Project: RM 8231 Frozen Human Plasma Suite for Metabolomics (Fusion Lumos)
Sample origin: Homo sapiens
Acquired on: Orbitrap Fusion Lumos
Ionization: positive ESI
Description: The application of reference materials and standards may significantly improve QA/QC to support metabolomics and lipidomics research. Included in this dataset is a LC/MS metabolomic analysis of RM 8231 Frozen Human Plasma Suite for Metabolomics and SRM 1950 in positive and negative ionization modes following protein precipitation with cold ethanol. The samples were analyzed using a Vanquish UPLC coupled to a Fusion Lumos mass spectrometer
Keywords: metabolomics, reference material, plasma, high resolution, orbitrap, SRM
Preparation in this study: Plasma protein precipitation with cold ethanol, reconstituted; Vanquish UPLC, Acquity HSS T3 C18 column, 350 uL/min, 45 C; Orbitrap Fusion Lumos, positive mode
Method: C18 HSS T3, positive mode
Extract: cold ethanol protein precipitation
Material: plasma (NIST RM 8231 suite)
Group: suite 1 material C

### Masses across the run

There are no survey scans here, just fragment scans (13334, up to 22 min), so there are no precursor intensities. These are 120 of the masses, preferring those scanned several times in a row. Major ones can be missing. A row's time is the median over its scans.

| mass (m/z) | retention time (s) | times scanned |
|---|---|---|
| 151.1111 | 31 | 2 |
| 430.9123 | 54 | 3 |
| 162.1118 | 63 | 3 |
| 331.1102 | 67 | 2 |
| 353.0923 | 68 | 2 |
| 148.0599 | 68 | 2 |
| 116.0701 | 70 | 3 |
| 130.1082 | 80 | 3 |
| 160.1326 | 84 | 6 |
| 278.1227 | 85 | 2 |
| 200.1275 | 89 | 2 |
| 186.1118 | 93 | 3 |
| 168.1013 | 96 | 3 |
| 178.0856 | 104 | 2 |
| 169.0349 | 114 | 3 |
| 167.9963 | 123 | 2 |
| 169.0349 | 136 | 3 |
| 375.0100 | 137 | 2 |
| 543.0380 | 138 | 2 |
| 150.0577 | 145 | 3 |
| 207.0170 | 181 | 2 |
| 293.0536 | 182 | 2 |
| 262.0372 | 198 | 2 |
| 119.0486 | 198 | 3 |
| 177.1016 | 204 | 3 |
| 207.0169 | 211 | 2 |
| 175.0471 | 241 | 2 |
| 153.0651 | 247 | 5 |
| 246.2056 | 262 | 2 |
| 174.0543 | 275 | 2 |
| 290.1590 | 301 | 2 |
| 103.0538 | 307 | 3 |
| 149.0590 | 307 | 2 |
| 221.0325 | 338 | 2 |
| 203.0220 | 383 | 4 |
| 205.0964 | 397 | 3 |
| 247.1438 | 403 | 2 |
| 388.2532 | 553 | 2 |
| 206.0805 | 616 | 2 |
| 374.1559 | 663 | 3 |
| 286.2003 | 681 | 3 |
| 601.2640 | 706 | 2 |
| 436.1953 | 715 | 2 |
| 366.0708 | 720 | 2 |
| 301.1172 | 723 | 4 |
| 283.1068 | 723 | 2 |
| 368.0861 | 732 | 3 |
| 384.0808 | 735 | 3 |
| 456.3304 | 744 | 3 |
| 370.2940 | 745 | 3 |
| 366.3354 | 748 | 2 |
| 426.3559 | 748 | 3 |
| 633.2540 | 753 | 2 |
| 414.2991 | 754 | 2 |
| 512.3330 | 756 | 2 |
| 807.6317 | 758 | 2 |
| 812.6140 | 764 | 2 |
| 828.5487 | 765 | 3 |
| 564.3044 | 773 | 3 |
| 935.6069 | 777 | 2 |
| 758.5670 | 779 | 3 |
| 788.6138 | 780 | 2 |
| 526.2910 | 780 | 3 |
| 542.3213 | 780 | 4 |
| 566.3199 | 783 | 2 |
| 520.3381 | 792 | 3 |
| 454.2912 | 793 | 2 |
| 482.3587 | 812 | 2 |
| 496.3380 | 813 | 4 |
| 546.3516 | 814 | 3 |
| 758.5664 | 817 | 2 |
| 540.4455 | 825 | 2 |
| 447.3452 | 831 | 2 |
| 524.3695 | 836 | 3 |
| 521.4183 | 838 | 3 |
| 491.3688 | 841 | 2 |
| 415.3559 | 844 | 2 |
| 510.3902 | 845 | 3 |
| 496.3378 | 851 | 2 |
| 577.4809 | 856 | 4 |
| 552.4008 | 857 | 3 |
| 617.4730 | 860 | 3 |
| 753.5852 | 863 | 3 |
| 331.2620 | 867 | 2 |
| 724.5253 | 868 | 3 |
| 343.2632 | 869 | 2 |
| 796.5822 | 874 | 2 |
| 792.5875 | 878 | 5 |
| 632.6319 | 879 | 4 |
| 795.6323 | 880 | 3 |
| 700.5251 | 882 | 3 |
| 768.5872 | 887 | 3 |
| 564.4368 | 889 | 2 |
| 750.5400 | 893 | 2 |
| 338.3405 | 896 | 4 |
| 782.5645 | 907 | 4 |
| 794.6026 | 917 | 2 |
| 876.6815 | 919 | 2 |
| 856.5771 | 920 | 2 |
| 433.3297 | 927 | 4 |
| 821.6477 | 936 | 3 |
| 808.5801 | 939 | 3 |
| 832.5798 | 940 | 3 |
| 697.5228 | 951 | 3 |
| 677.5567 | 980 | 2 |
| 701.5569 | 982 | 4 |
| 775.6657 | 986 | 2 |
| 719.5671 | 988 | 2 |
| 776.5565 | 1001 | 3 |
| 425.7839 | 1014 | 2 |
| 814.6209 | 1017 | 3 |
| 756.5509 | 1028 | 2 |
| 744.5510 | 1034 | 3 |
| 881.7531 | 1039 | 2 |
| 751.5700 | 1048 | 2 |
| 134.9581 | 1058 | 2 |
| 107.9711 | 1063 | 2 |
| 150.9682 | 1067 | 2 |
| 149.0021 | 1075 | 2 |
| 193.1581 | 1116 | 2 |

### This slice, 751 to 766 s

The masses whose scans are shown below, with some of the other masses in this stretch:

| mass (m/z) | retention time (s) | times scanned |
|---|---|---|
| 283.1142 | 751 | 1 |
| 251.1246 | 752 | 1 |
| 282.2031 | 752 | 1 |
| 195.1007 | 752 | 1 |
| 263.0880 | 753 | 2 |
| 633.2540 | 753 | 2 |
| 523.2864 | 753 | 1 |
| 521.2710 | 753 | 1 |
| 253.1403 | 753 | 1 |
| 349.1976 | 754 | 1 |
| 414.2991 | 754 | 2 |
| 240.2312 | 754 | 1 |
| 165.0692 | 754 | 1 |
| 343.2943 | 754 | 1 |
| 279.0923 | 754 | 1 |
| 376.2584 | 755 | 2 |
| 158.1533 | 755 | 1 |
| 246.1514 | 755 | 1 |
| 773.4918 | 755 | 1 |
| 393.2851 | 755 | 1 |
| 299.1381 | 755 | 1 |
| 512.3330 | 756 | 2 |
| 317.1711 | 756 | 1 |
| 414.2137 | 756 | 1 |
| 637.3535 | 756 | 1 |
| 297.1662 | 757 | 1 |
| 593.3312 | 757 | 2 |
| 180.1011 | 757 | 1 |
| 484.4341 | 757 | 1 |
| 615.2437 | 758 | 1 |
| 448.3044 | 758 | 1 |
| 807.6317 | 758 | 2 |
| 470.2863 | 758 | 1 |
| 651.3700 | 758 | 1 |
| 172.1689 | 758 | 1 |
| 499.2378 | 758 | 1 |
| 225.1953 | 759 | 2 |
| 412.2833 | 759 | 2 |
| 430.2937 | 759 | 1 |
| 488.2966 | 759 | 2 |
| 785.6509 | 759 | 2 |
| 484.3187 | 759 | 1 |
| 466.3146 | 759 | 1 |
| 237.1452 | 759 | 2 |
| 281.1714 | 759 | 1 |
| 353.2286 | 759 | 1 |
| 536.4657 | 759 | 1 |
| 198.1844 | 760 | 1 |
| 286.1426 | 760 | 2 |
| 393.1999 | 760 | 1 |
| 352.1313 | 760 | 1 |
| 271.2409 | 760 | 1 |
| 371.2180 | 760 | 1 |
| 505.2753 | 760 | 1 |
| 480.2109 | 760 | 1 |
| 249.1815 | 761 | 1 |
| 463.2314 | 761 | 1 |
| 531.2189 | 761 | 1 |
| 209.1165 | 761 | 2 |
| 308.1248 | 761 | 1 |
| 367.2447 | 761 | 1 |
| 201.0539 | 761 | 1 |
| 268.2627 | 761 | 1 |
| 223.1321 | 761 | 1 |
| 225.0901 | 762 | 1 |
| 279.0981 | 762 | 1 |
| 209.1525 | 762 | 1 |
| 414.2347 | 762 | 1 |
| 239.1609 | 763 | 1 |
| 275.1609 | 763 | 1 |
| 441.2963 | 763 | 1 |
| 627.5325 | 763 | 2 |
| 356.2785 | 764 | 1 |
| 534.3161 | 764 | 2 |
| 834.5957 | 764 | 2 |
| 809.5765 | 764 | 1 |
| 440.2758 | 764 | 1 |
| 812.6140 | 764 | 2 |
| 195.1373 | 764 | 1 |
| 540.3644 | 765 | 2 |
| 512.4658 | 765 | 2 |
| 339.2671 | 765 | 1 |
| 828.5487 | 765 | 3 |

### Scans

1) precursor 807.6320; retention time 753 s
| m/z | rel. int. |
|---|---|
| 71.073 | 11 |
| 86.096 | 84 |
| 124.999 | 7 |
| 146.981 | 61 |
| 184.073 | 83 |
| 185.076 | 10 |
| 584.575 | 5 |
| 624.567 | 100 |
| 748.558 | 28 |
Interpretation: Ion C45H89N2NaO6P+, likely [M+Na]+ of C45H89N2O6P; structure open.
Peak assignments: 86.096 C5H12N+; 146.981 C2H5NaO4P+; 748.558 C42H80NNaO6P+ (C3H9N lost)

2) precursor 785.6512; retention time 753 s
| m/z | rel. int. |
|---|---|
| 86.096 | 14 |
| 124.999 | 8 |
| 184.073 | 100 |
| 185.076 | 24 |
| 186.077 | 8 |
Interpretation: Comes out with scan 1, and together they fit one molecule, C45H89N2O6P, as [M+Na]+ there and [M+H]+ here. [M+H]+ of SM 40:2;O2, C45H89N2O6P (rule-based lipid annotation).
Peak assignments: 86.096 C5H12N+; 124.999 C2H6O4P+; 184.073 C5H15NO4P+

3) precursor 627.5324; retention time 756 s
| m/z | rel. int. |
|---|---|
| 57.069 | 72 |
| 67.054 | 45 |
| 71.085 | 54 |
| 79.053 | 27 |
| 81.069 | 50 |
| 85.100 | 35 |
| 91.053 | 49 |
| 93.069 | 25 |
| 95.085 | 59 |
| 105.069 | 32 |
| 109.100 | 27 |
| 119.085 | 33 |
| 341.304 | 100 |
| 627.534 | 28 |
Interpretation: Ion formula probably C41H71O4+.
Peak assignments: 57.069 C4H9+; 67.054 C5H7+; 71.085 C5H11+; 79.053 C6H7+; 81.069 C6H9+; 85.100 C6H13+; 91.053 C7H7+; 93.069 C7H9+; 95.085 C7H11+; 105.069 C8H9+; 109.100 C8H13+; 119.085 C9H11+; 341.304 C21H41O3+; 627.534 precursor

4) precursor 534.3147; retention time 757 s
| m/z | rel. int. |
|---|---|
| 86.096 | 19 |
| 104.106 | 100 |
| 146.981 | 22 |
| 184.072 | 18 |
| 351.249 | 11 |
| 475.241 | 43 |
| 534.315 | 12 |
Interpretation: Tentatively the lipid LPC 16:0;O (C24H50NO8P, [M+Na]+).
Peak assignments: 86.096 C5H12N+; 104.106 C5H14NO+; 146.981 C2H5NaO4P+; 351.249 C19H36NaO4+; 475.241 C21H41NaO8P+ (C3H9N lost); 534.315 precursor

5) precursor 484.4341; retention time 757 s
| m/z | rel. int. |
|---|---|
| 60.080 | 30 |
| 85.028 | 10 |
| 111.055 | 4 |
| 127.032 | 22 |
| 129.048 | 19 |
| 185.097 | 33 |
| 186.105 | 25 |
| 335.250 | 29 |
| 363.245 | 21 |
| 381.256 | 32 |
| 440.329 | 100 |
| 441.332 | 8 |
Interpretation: Ion formula probably C29H58NO4+. A better scan would help confirm this. Some main peaks are unassigned, so the spectrum may be mixed.

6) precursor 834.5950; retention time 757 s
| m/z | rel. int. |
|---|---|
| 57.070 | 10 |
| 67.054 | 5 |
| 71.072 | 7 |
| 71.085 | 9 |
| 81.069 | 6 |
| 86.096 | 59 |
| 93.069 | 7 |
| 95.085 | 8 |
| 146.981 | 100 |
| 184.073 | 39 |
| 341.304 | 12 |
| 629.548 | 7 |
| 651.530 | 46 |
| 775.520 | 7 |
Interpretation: Ion C46H86NNaO8P+, likely [M+Na]+ of C46H86NO8P; structure open. Class: Glycerophospholipids.
Peak assignments: 57.070 C4H9+; 67.054 C5H7+; 71.085 C5H11+; 81.069 C6H9+; 86.096 C5H12N+; 93.069 C7H9+; 95.085 C7H11+; 146.981 C2H5NaO4P+; 341.304 C24H39N+•; 775.520 C43H77NaO8P+ (C3H9N lost)

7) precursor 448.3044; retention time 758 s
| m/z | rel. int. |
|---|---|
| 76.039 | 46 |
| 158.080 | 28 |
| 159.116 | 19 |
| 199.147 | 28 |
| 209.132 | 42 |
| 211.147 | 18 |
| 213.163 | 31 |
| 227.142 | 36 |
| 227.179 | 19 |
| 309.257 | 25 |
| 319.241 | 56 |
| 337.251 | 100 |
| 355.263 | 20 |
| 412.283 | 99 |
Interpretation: Neutral formula C26H43NO6 ([M+H-H2O]+); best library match glycocholic acid, SMILES CC(CCC(=O)NCC(=O)O)C1CCC2C3C(O)CC4CC(O)CCC4(C)C3CC(O)C12C.
Peak assignments: 76.039 C2H6NO2+; 158.080 C7H12NO3+ (piece *C(C)CCC(=O)NCC(=O)O); 159.116 C12H15+; 199.147 C15H19+; 209.132 C16H17+; 211.147 C16H19+; 213.163 C16H21+; 227.142 C16H19O+; 227.179 C17H23+; 309.257 C23H33+; 412.283 C26H38NO3+ (2 H2O lost)

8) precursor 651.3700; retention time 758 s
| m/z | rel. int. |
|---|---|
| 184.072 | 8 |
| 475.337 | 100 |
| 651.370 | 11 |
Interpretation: Ion formula probably C33H56NaO11+. Class: Steroids and steroid derivatives.
Peak assignments: 475.337 C27H48NaO5+; 651.370 precursor

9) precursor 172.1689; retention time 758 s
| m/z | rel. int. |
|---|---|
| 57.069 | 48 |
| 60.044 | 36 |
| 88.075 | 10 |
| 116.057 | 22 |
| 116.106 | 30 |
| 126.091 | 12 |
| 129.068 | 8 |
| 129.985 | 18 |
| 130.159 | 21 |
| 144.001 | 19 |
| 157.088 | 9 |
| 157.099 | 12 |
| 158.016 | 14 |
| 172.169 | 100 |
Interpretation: Ion C10H22NO+, likely [M+H]+ of C10H21NO; structure open.
Peak assignments: 57.069 C4H9+; 60.044 C2H6NO+; 88.075 C4H10NO+ (C6H12 lost); 116.106 C6H14NO+ (C4H8 lost); 130.159 C8H20N+ (C2H2O lost); 172.169 precursor

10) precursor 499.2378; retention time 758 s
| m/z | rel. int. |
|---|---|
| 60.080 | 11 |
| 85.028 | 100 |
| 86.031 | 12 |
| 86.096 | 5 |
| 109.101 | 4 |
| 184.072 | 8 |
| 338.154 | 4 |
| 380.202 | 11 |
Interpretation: Small ions: 85.028 C4H5O2+, 60.080 C3H10N+. Possible markers: 85.028 (the acylcarnitine marker). Tentative formulas, best first: C22H35N4O9+, score 0.12. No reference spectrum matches.

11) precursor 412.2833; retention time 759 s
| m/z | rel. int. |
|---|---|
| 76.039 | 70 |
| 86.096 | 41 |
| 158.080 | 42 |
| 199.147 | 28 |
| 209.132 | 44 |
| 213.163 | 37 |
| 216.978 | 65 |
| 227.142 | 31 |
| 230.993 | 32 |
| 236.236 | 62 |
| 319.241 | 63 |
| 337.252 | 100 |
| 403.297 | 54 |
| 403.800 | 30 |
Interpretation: Small ions: 158.080 C7H12NO3+, 86.096 C5H12N+, 76.039 C2H6NO2+. Formula: undetermined. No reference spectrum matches.

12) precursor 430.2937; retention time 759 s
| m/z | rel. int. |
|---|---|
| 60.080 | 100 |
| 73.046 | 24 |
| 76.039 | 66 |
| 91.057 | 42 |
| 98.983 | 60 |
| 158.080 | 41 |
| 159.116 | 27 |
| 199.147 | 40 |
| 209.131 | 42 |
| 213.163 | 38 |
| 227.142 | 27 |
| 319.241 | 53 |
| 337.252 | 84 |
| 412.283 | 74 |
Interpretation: Comes out with scan 7, and together they fit one molecule, C26H43NO6, as [M+H-H2O]+ there and [M+H-2H2O]+ here. Tentatively glycocholic acid, CC(CCC(=O)NCC(=O)O)C1CCC2C3C(O)CC4CC(O)CCC4(C)C3CC(O)C12C (C26H43NO6, [M+H-2H2O]+). Class: Steroids and steroid derivatives.
Peak assignments: 60.080 C3H10N+; 76.039 C2H6NO2+; 158.080 C7H12NO3+; 159.116 C12H15+; 199.147 C15H19+; 209.131 C16H17+; 213.163 C16H21+; 227.142 C16H19O+
Candidates, with the chance of each: glycocholic acid, CC(CCC(=O)NCC(=O)O)C1CCC2C3C(O)CC4CC(O)CCC4(C)C3CC(O)C12C as [M+H-2H2O]+, p=56%; CC(CCC(=O)NCC(=O)O)C1CCC2C3(O)CCC4CC(O)CCC4(C)C3CC(O)C12C as [M+H-2H2O]+, p=7%; CC(CCC(=O)NCC(=O)O)C1CCC2C3C=CC4CC(O)CCC4(C)C3CC(O)C12C as [M+H-H2O]+ (in silico), p=3%; other, p=34%

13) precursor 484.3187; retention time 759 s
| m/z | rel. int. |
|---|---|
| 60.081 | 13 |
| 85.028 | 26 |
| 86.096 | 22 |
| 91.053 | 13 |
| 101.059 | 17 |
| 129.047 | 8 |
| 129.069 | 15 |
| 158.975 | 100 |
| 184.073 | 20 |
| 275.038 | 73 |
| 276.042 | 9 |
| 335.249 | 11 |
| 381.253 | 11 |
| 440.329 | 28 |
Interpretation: Small ions: 129.069 C10H9+, 101.059 C5H9O2+, 91.053 C7H7+, 86.096 C5H12N+, 85.028 C4H5O2+, 60.081 C3H10N+. Possible markers: 85.028 (the acylcarnitine marker). Formula: undetermined. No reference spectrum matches.

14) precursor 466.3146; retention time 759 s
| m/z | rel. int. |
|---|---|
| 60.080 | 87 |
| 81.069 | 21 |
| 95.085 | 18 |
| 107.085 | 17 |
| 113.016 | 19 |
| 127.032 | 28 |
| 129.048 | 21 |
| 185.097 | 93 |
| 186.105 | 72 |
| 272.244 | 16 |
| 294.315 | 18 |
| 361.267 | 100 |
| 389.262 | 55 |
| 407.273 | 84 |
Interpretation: Ion formula probably C26H44NO6+. This ion alone may not settle the call.

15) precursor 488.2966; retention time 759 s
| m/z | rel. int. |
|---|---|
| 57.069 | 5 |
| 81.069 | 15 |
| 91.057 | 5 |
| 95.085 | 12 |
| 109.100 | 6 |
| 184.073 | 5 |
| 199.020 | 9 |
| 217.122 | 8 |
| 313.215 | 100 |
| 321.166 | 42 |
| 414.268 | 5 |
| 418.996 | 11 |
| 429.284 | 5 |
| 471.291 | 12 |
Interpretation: Ion C26H43NNaO6+, likely [M+Na]+ of C26H43NO6; structure open. A better scan would help confirm this.
Peak assignments: 57.069 C4H9+; 81.069 C6H9+; 95.085 C7H11+; 109.100 C8H13+; 199.020 C6H8NaO6+; 217.122 C14H17O2+; 313.215 C21H29O2+; 321.166 C16H26NaO5+; 471.291 C26H42NNaO5+•
Candidates for C26H43NO6 [M+Na]+, with the chance of each: CC(CCC(=O)NCC(=O)O)C1CCC2C3CC(O)C4CC(O)CCC4(C)C3CC(O)C12C, p=11%; CC(CCC(=O)NCC(=O)O)C1CCC2C3(O)CCC4CC(O)CCC4(C)C3CC(O)C12C, p=6%; glycohyocholic acid, CC(CCC(=O)NCC(=O)O)C1CCC2C3C(O)C(O)C4CC(O)CCC4(C)C3CCC12C, p=5%; glycocholic acid, CC(CCC(=O)NCC(=O)O)C1CCC2C3C(O)CC4CC(O)CCC4(C)C3CC(O)C12C, p=5%; other, p=73%

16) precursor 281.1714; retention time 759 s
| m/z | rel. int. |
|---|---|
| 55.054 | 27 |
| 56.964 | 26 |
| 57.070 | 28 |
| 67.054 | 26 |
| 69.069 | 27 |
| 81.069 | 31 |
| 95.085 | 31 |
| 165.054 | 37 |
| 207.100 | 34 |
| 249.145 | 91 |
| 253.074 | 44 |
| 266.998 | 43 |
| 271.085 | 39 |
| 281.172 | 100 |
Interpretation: Ion formula probably C14H26NaO4+. This spectrum alone may not be enough to confirm it.
Peak assignments: 55.054 C4H7+; 57.070 C4H9+; 67.054 C5H7+; 69.069 C5H9+; 81.069 C6H9+; 95.085 C7H11+; 249.145 C13H22NaO3+ (CH4O lost); 281.172 precursor

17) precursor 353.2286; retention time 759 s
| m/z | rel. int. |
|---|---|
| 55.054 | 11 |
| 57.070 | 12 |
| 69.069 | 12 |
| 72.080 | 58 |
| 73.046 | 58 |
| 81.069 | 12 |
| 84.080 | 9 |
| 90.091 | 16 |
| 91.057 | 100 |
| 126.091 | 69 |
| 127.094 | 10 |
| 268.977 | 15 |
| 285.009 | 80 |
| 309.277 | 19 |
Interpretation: Likely siloxane background ion.

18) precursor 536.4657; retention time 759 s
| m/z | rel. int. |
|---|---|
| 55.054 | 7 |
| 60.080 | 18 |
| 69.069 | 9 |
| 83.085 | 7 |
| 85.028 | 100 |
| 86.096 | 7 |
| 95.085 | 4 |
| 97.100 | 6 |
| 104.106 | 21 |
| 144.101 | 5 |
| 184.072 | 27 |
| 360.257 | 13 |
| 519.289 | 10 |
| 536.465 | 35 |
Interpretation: Tentatively the lipid CAR 26:2 (C33H61NO4, [M+H]+).
Peak assignments: 55.054 C4H7+; 60.080 C3H10N+; 69.069 C5H9+; 83.085 C6H11+; 85.028 C4H5O2+; 86.096 C5H12N+; 95.085 C7H11+; 97.100 C7H13+; 104.106 C5H14NO+; 144.101 C7H14NO2+; 536.465 precursor

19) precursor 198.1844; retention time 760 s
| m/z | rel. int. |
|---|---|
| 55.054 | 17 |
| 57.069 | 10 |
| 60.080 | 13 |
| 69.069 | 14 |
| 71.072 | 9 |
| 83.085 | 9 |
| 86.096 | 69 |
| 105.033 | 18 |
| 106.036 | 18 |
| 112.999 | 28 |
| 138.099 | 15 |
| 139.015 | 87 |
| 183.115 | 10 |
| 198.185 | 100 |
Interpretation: The ion is C12H24NO+. A better scan would help confirm this.

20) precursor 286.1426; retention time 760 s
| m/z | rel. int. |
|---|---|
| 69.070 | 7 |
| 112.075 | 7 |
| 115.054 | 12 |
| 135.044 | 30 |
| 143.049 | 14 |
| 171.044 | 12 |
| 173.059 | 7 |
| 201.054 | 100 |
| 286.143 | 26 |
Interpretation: Putatively Piperine (C17H19NO3, [M+H]+): O=C(C=CC=Cc1ccc2c(c1)OCO2)N1CCCCC1.
Peak assignments: 69.070 C5H9+; 112.075 C6H10NO+ (piece *C(=O)N1CCCCC1); 115.054 C9H7+; 135.044 C8H7O2+; 143.049 C10H7O+; 171.044 C11H7O2+; 173.059 C11H9O2+ (piece *C=CC=Cc1ccc2c(c1)OCO2); 201.054 C12H9O3+ (piece *C(=O)C=CC=Cc1ccc2c(c1)OCO2); 286.143 precursor

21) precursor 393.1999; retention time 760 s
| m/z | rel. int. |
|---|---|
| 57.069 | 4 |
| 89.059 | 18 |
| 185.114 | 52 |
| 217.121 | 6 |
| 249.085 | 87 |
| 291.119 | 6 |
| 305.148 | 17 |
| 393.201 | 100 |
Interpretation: Tentatively bis[2-(2-butoxyethoxy)ethyl] hydrogen phosphite, CCCCOCCOCCOP(O)OCCOCCOCCCC (C16H35O7P, [M+Na]+).
Peak assignments: 57.069 C4H9+; 89.059 C4H9O2+; 185.114 C8H18NaO3+; 217.121 C14H17O2+; 249.085 C8H19NaO5P+; 305.148 C12H27NaO5P+ (C4H8O2 lost); 393.201 precursor
Candidates for C16H35O7P [M+Na]+, with the chance of each: bis[2-(2-butoxyethoxy)ethyl] hydrogen phosphite, CCCCOCCOCCOP(O)OCCOCCOCCCC, p=64%; other, p=36%

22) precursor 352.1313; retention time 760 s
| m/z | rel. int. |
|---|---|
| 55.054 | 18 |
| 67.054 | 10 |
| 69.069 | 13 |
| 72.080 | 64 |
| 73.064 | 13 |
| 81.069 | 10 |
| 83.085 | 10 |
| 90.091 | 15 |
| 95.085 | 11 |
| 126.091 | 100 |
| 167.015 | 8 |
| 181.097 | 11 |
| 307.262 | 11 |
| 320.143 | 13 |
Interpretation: Tentatively CCC1=C(C)CN(C(=O)NCCc2ccc(S(N)(=O)=O)cc2)C1=O (C16H21N3O4S, [M+H]+).
Peak assignments: 55.054 C4H7+; 67.054 C5H7+; 69.069 C5H9+; 72.080 C4H10N+; 73.064 C4H9O+; 81.069 C6H9+; 83.085 C6H11+; 90.091 C4H12NO+; 95.085 C7H11+; 126.091 C7H12NO+; 167.015 C8H7O2S+; 181.097 C9H13N2O2+
Candidates for C16H21N3O4S [M+H]+, with the chance of each: CCC1=C(C)CN(C(=O)NCCc2ccc(S(N)(=O)=O)cc2)C1=O, p=59%; other, p=41%

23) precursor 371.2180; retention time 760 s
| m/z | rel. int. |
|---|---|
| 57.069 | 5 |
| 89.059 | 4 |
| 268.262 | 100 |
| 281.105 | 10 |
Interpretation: Appears at about the same time as scan 21, and together they fit one molecule, C16H35O7P, as [M+Na]+ there and [M+H]+ here. That would make the ion C16H36O7P+.

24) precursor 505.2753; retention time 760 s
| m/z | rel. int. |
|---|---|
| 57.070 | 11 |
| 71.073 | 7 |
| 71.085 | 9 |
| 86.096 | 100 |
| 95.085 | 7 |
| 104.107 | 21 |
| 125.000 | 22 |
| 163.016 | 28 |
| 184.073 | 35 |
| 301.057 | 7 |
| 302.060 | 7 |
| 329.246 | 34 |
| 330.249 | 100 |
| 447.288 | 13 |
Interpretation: Small ions: 95.085 C7H11+, 86.096 C5H12N+, 71.085 C5H11+, 57.070 C4H9+. Formula: undetermined. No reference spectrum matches.

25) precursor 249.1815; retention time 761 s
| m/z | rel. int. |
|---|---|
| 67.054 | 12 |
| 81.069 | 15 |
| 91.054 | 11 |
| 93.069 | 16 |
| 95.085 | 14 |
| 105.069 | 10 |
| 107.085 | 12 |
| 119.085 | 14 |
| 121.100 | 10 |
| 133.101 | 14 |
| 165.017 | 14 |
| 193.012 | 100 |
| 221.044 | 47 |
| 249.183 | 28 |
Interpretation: The ion is C14H26NaO2+. This ion alone may not settle the call. Some main peaks are unassigned, so the spectrum may be mixed.

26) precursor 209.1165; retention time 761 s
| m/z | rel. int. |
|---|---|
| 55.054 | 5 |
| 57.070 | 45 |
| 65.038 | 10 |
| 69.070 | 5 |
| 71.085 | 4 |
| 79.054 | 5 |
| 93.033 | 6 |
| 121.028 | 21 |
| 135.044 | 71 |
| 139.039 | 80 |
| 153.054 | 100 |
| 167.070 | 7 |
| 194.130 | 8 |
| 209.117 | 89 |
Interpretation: Ion C12H17O3+, likely [M+H]+ of C12H16O3; structure open.
Peak assignments: 55.054 C4H7+; 57.070 C4H9+; 65.038 C5H5+; 69.070 C5H9+; 71.085 C5H11+; 79.054 C6H7+; 93.033 C6H5O+; 121.028 C7H5O2+ (C5H12O lost); 135.044 C8H7O2+ (C4H10O lost); 139.039 C7H7O3+ (C5H10 lost); 153.054 C8H9O3+ (C4H8 lost); 167.070 C9H11O3+ (C3H6 lost); 209.117 precursor

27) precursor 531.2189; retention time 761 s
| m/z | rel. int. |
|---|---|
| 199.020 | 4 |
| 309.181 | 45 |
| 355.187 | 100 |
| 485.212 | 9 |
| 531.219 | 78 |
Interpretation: Ion C26H36NaO10+, likely [M+Na]+ of C26H36O10; structure open.
Peak assignments: 199.020 C6H8NaO6+; 309.181 C19H26NaO2+; 355.187 C20H28NaO4+; 485.212 C25H34NaO8+ (CH2O2 lost); 531.219 precursor

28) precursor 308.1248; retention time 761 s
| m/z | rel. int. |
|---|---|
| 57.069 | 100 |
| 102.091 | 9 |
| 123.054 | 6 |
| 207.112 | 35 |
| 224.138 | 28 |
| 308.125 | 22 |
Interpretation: Comes out with scan 20, and the two masses fit one molecule, C17H19NO3, as [M+H]+ there and [M+Na]+ here. [M+Na]+ of C17H19NO3, probably Piperine, O=C(C=CC=Cc1ccc2c(c1)OCO2)N1CCCCC1.
Peak assignments: 57.069 C4H9+; 102.091 C5H12NO+; 308.125 precursor
Candidates for C17H19NO3 [M+Na]+, with the chance of each: Piperine, O=C(C=CC=Cc1ccc2c(c1)OCO2)N1CCCCC1, p=80%; other, p=20%

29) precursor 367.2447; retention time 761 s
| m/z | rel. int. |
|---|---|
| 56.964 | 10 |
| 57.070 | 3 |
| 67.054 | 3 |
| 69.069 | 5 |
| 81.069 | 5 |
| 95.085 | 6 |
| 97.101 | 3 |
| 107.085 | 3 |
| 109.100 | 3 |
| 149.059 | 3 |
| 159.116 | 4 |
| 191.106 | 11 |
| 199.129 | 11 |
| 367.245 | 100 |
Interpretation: Small ions: 159.116 C12H15+, 109.100 C8H13+, 107.085 C8H11+, 97.101 C7H13+, 95.085 C7H11+, 81.069 C6H9+, 69.069 C5H9+, 67.054 C5H7+, 57.070 C4H9+. Formula: undetermined. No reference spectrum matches.

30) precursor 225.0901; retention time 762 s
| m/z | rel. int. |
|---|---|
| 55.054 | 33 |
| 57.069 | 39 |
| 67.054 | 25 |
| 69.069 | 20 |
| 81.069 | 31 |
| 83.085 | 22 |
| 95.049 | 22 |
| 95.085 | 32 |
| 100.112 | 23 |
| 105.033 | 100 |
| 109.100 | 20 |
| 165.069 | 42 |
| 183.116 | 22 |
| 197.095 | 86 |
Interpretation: The ion is C15H13O2+. A better scan would help confirm this.
Peak assignments: 55.054 C4H7+; 67.054 C5H7+; 95.049 C6H7O+; 105.033 C7H5O+; 165.069 C13H9+ (C2H4O2 lost); 197.095 C14H13O+ (CO lost)

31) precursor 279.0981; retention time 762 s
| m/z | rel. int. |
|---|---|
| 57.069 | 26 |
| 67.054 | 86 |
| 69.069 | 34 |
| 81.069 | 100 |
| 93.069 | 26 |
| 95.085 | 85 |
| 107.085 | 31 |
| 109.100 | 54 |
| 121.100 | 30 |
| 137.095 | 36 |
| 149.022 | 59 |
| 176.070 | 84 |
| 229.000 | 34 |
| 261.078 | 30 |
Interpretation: Small ions: 137.095 C9H13O+, 121.100 C9H13+, 109.100 C8H13+, 107.085 C8H11+, 95.085 C7H11+, 93.069 C7H9+, 81.069 C6H9+, 69.069 C5H9+, 67.054 C5H7+, 57.069 C4H9+. Tentative formulas, best first: C11H20O6P+, score 0.40. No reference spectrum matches.

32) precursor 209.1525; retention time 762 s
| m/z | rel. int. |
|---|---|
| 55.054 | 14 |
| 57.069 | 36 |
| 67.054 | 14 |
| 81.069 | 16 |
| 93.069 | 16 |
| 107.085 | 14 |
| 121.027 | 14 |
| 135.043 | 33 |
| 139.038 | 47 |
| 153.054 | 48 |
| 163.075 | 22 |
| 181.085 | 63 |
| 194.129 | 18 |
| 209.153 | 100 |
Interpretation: Ion formula probably C13H21O2+.
Peak assignments: 55.054 C4H7+; 57.069 C4H9+; 67.054 C5H7+; 81.069 C6H9+; 93.069 C7H9+; 107.085 C8H11+; 194.129 C12H18O2+•; 209.153 precursor

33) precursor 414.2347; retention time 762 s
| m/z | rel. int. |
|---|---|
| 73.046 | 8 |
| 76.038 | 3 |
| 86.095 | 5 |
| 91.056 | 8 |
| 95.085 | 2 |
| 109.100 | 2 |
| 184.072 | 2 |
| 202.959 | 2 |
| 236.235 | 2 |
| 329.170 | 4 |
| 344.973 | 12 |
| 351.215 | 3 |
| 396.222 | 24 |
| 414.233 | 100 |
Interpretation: Ion formula probably C21H33N3NaO4+. This ion alone may not settle the call.
Peak assignments: 76.038 C2H6NO2+; 86.095 C5H12N+; 95.085 C7H11+; 109.100 C8H13+; 184.072 C10H11NNaO+; 236.235 C16H30N+; 329.170 C18H26NaO4+ (C3H7N3 lost); 396.222 C21H31N3NaO3+ (H2O lost); 414.233 precursor

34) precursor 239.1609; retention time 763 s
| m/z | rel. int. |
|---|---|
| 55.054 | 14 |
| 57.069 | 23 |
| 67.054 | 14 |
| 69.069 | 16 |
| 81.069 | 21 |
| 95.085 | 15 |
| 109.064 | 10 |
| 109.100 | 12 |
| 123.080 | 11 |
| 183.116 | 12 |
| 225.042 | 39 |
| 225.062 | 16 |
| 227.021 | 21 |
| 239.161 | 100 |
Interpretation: Ion C12H24NaO3+, likely [M+Na]+ of C12H24O3; structure open.
Peak assignments: 55.054 C4H7+; 57.069 C4H9+; 67.054 C5H7+; 69.069 C5H9+; 81.069 C6H9+; 95.085 C7H11+; 109.064 C7H9O+; 109.100 C8H13+; 123.080 C8H11O+; 239.161 precursor

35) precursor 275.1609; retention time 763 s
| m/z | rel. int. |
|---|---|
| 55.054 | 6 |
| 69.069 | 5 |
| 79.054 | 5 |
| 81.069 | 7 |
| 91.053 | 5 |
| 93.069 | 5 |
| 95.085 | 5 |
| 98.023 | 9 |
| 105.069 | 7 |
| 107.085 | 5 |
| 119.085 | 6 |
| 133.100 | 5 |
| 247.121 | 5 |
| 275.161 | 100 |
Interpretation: Ion formula probably C15H24NaO3+. A better scan would help confirm this.
Peak assignments: 55.054 C4H7+; 69.069 C5H9+; 79.054 C6H7+; 81.069 C6H9+; 91.053 C7H7+; 93.069 C7H9+; 95.085 C7H11+; 105.069 C8H9+; 107.085 C8H11+; 119.085 C9H11+; 133.100 C10H13+; 275.161 precursor

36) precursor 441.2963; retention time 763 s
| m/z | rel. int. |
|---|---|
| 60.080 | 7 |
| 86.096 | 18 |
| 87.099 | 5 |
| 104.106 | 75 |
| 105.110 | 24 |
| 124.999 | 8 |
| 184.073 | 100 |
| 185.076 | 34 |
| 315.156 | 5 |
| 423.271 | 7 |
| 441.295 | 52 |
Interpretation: Small ions: 104.106 C5H14NO+, 86.096 C5H12N+, 60.080 C3H10N+. Possible markers: 104.106 (choline). Formula: undetermined. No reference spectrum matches.

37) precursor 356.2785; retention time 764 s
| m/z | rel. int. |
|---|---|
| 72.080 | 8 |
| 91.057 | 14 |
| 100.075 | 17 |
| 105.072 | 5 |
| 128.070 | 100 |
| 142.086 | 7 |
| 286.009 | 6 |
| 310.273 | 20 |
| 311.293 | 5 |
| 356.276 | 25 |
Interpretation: [M+H]+ of C20H37NO4; a weak lead is 1-(3-dodecoxy-3-oxopropyl)pyrrolidine-2-carboxylic acid, CCCCCCCCCCCCOC(=O)CCN1CCCC1C(=O)O or something close to it. Class: Carboxylic acids and derivatives.
Peak assignments: 72.080 C4H10N+; 100.075 C5H10NO+; 128.070 C6H10NO2+; 142.086 C7H12NO2+; 310.273 C19H36NO2+ (CH2O2 lost); 356.276 precursor

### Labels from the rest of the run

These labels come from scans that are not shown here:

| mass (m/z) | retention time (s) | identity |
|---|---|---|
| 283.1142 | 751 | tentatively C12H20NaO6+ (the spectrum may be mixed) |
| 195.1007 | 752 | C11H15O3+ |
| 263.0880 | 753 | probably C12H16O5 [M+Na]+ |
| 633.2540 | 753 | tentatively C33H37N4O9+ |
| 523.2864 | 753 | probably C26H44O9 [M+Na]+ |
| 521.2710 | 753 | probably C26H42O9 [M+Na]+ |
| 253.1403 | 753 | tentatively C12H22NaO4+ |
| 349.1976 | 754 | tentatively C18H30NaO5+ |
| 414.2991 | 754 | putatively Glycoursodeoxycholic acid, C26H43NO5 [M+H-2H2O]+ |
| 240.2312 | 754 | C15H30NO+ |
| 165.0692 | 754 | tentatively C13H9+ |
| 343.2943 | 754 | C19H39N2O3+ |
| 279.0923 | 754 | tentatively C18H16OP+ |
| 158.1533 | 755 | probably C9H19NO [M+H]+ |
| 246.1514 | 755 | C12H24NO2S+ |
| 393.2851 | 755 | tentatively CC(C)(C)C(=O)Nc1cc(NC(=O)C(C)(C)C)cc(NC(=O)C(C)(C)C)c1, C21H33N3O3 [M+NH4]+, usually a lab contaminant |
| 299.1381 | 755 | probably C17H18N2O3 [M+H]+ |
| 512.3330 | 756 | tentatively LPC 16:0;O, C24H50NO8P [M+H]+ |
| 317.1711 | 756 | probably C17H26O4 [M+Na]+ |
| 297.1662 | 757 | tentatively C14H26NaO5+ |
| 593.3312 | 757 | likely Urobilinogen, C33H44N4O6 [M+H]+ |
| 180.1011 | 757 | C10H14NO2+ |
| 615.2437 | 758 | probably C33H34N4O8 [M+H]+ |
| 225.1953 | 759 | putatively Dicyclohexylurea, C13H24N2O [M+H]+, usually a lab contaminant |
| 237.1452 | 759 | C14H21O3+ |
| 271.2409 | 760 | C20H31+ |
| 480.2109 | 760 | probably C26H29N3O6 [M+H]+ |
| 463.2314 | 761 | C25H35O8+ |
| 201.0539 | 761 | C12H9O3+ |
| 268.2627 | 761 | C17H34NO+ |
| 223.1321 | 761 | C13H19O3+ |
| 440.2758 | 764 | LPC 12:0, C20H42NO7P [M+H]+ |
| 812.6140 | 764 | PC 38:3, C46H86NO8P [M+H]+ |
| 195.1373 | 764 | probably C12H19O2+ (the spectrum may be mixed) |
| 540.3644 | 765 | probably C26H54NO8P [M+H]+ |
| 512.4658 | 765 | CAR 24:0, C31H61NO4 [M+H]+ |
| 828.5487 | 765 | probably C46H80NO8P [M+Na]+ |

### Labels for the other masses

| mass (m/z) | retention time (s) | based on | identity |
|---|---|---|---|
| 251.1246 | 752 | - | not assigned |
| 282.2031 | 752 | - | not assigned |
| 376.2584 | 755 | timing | probably [M+H]+ of the molecule that gives 393.2851 (C21H33N3O3), usually a lab contaminant |
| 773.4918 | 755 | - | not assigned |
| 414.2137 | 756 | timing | probably [M+K]+ of the molecule that gives 393.2851 (C21H33N3O3), usually a lab contaminant |
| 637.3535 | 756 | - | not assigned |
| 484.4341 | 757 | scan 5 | tentatively C29H58NO4+ (the spectrum may be mixed) |
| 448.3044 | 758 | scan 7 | putatively glycocholic acid, C26H43NO6 [M+H-H2O]+ |
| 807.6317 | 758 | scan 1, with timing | probably [M+Na]+ of the molecule that gives 785.6509 (SM 40:2;O2) |
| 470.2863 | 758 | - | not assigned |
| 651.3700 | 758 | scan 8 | tentatively C33H56NaO11+ |
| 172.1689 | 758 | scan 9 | probably C10H21NO [M+H]+ |
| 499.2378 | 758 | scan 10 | not assigned |
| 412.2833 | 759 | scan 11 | not assigned |
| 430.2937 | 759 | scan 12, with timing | probably [M+H-2H2O]+ of the molecule that gives 448.3044 (putatively glycocholic acid) |
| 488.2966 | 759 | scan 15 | probably C26H43NO6 [M+Na]+ |
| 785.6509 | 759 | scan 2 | SM 40:2;O2, C45H89N2O6P [M+H]+ |
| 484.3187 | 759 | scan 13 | not assigned |
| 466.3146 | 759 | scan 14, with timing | probably [M+H]+ of the molecule that gives 488.2966 (C26H43NO6) |
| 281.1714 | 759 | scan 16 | tentatively C14H26NaO4+ |
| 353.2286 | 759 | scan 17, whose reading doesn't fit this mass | not assigned |
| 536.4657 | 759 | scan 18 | tentatively CAR 26:2, C33H61NO4 [M+H]+ |
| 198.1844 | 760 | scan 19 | probably C12H24NO+ |
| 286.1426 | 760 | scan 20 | putatively Piperine, C17H19NO3 [M+H]+ |
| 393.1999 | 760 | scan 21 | tentatively bis[2-(2-butoxyethoxy)ethyl] hydrogen phosphite, C16H35O7P [M+Na]+ |
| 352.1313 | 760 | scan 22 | tentatively CCC1=C(C)CN(C(=O)NCCc2ccc(S(N)(=O)=O)cc2)C1=O, C16H21N3O4S [M+H]+ |
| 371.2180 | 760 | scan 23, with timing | probably [M+H]+ of the molecule that gives 393.1999 (C16H35O7P) |
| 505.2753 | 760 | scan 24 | not assigned |
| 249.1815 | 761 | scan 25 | probably C14H26NaO2+ (the spectrum may be mixed) |
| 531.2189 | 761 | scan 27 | probably C26H36O10 [M+Na]+ |
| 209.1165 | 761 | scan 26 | probably C12H16O3 [M+H]+ |
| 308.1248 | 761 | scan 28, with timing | probably [M+Na]+ of the molecule that gives 286.1426 (putatively Piperine) |
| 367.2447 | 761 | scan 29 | not assigned |
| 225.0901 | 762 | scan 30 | probably C15H13O2+ |
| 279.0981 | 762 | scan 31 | not assigned |
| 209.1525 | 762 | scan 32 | tentatively C13H21O2+ |
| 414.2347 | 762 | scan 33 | tentatively C21H33N3NaO4+ |
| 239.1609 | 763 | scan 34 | probably C12H24O3 [M+Na]+ |
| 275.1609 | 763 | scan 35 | tentatively C15H24NaO3+ |
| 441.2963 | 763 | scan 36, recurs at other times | not assigned (perhaps background, or a peak's tail) |
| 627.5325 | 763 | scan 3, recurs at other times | tentatively C41H71O4+ (perhaps background, or a peak's tail) |
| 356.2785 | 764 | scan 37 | tentatively 1-(3-dodecoxy-3-oxopropyl)pyrrolidine-2-carboxylic acid or an isomer, C20H37NO4 [M+H]+, usually a lab contaminant |
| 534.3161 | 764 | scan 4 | tentatively LPC 16:0;O, C24H50NO8P [M+Na]+ |
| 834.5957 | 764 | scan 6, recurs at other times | probably C46H86NO8P [M+Na]+ (perhaps background, or a peak's tail) |
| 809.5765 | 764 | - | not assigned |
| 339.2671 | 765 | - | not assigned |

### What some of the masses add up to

- At 755 s, 3 masses probably come from one molecule, tentatively CC(C)(C)C(=O)Nc1cc(NC(=O)C(C)(C)C)cc(NC(=O)C(C)(C)C)c1 (C21H33N3O3), usually a lab contaminant: 393.2851 [M+NH4]+, 376.2584 [M+H]+ and 414.2137 [M+K]+.
- At 758 s, 2 masses probably come from one molecule, putatively glycocholic acid (C26H43NO6): 448.3044 [M+H-H2O]+ and 430.2937 [M+H-2H2O]+.
- At 759 s, 2 masses probably come from one molecule, C26H43NO6: 488.2966 [M+Na]+ and 466.3146 [M+H]+.
- At 759 s, 2 masses probably come from one molecule, SM 40:2;O2 (C45H89N2O6P): 785.6509 [M+H]+ and 807.6317 [M+Na]+.
- At 760 s, 2 masses probably come from one molecule, putatively Piperine (C17H19NO3): 286.1426 [M+H]+ and 308.1248 [M+Na]+.
- At 760 s, 2 masses probably come from one molecule, tentatively bis[2-(2-butoxyethoxy)ethyl] hydrogen phosphite (C16H35O7P): 393.1999 [M+Na]+ and 371.2180 [M+H]+.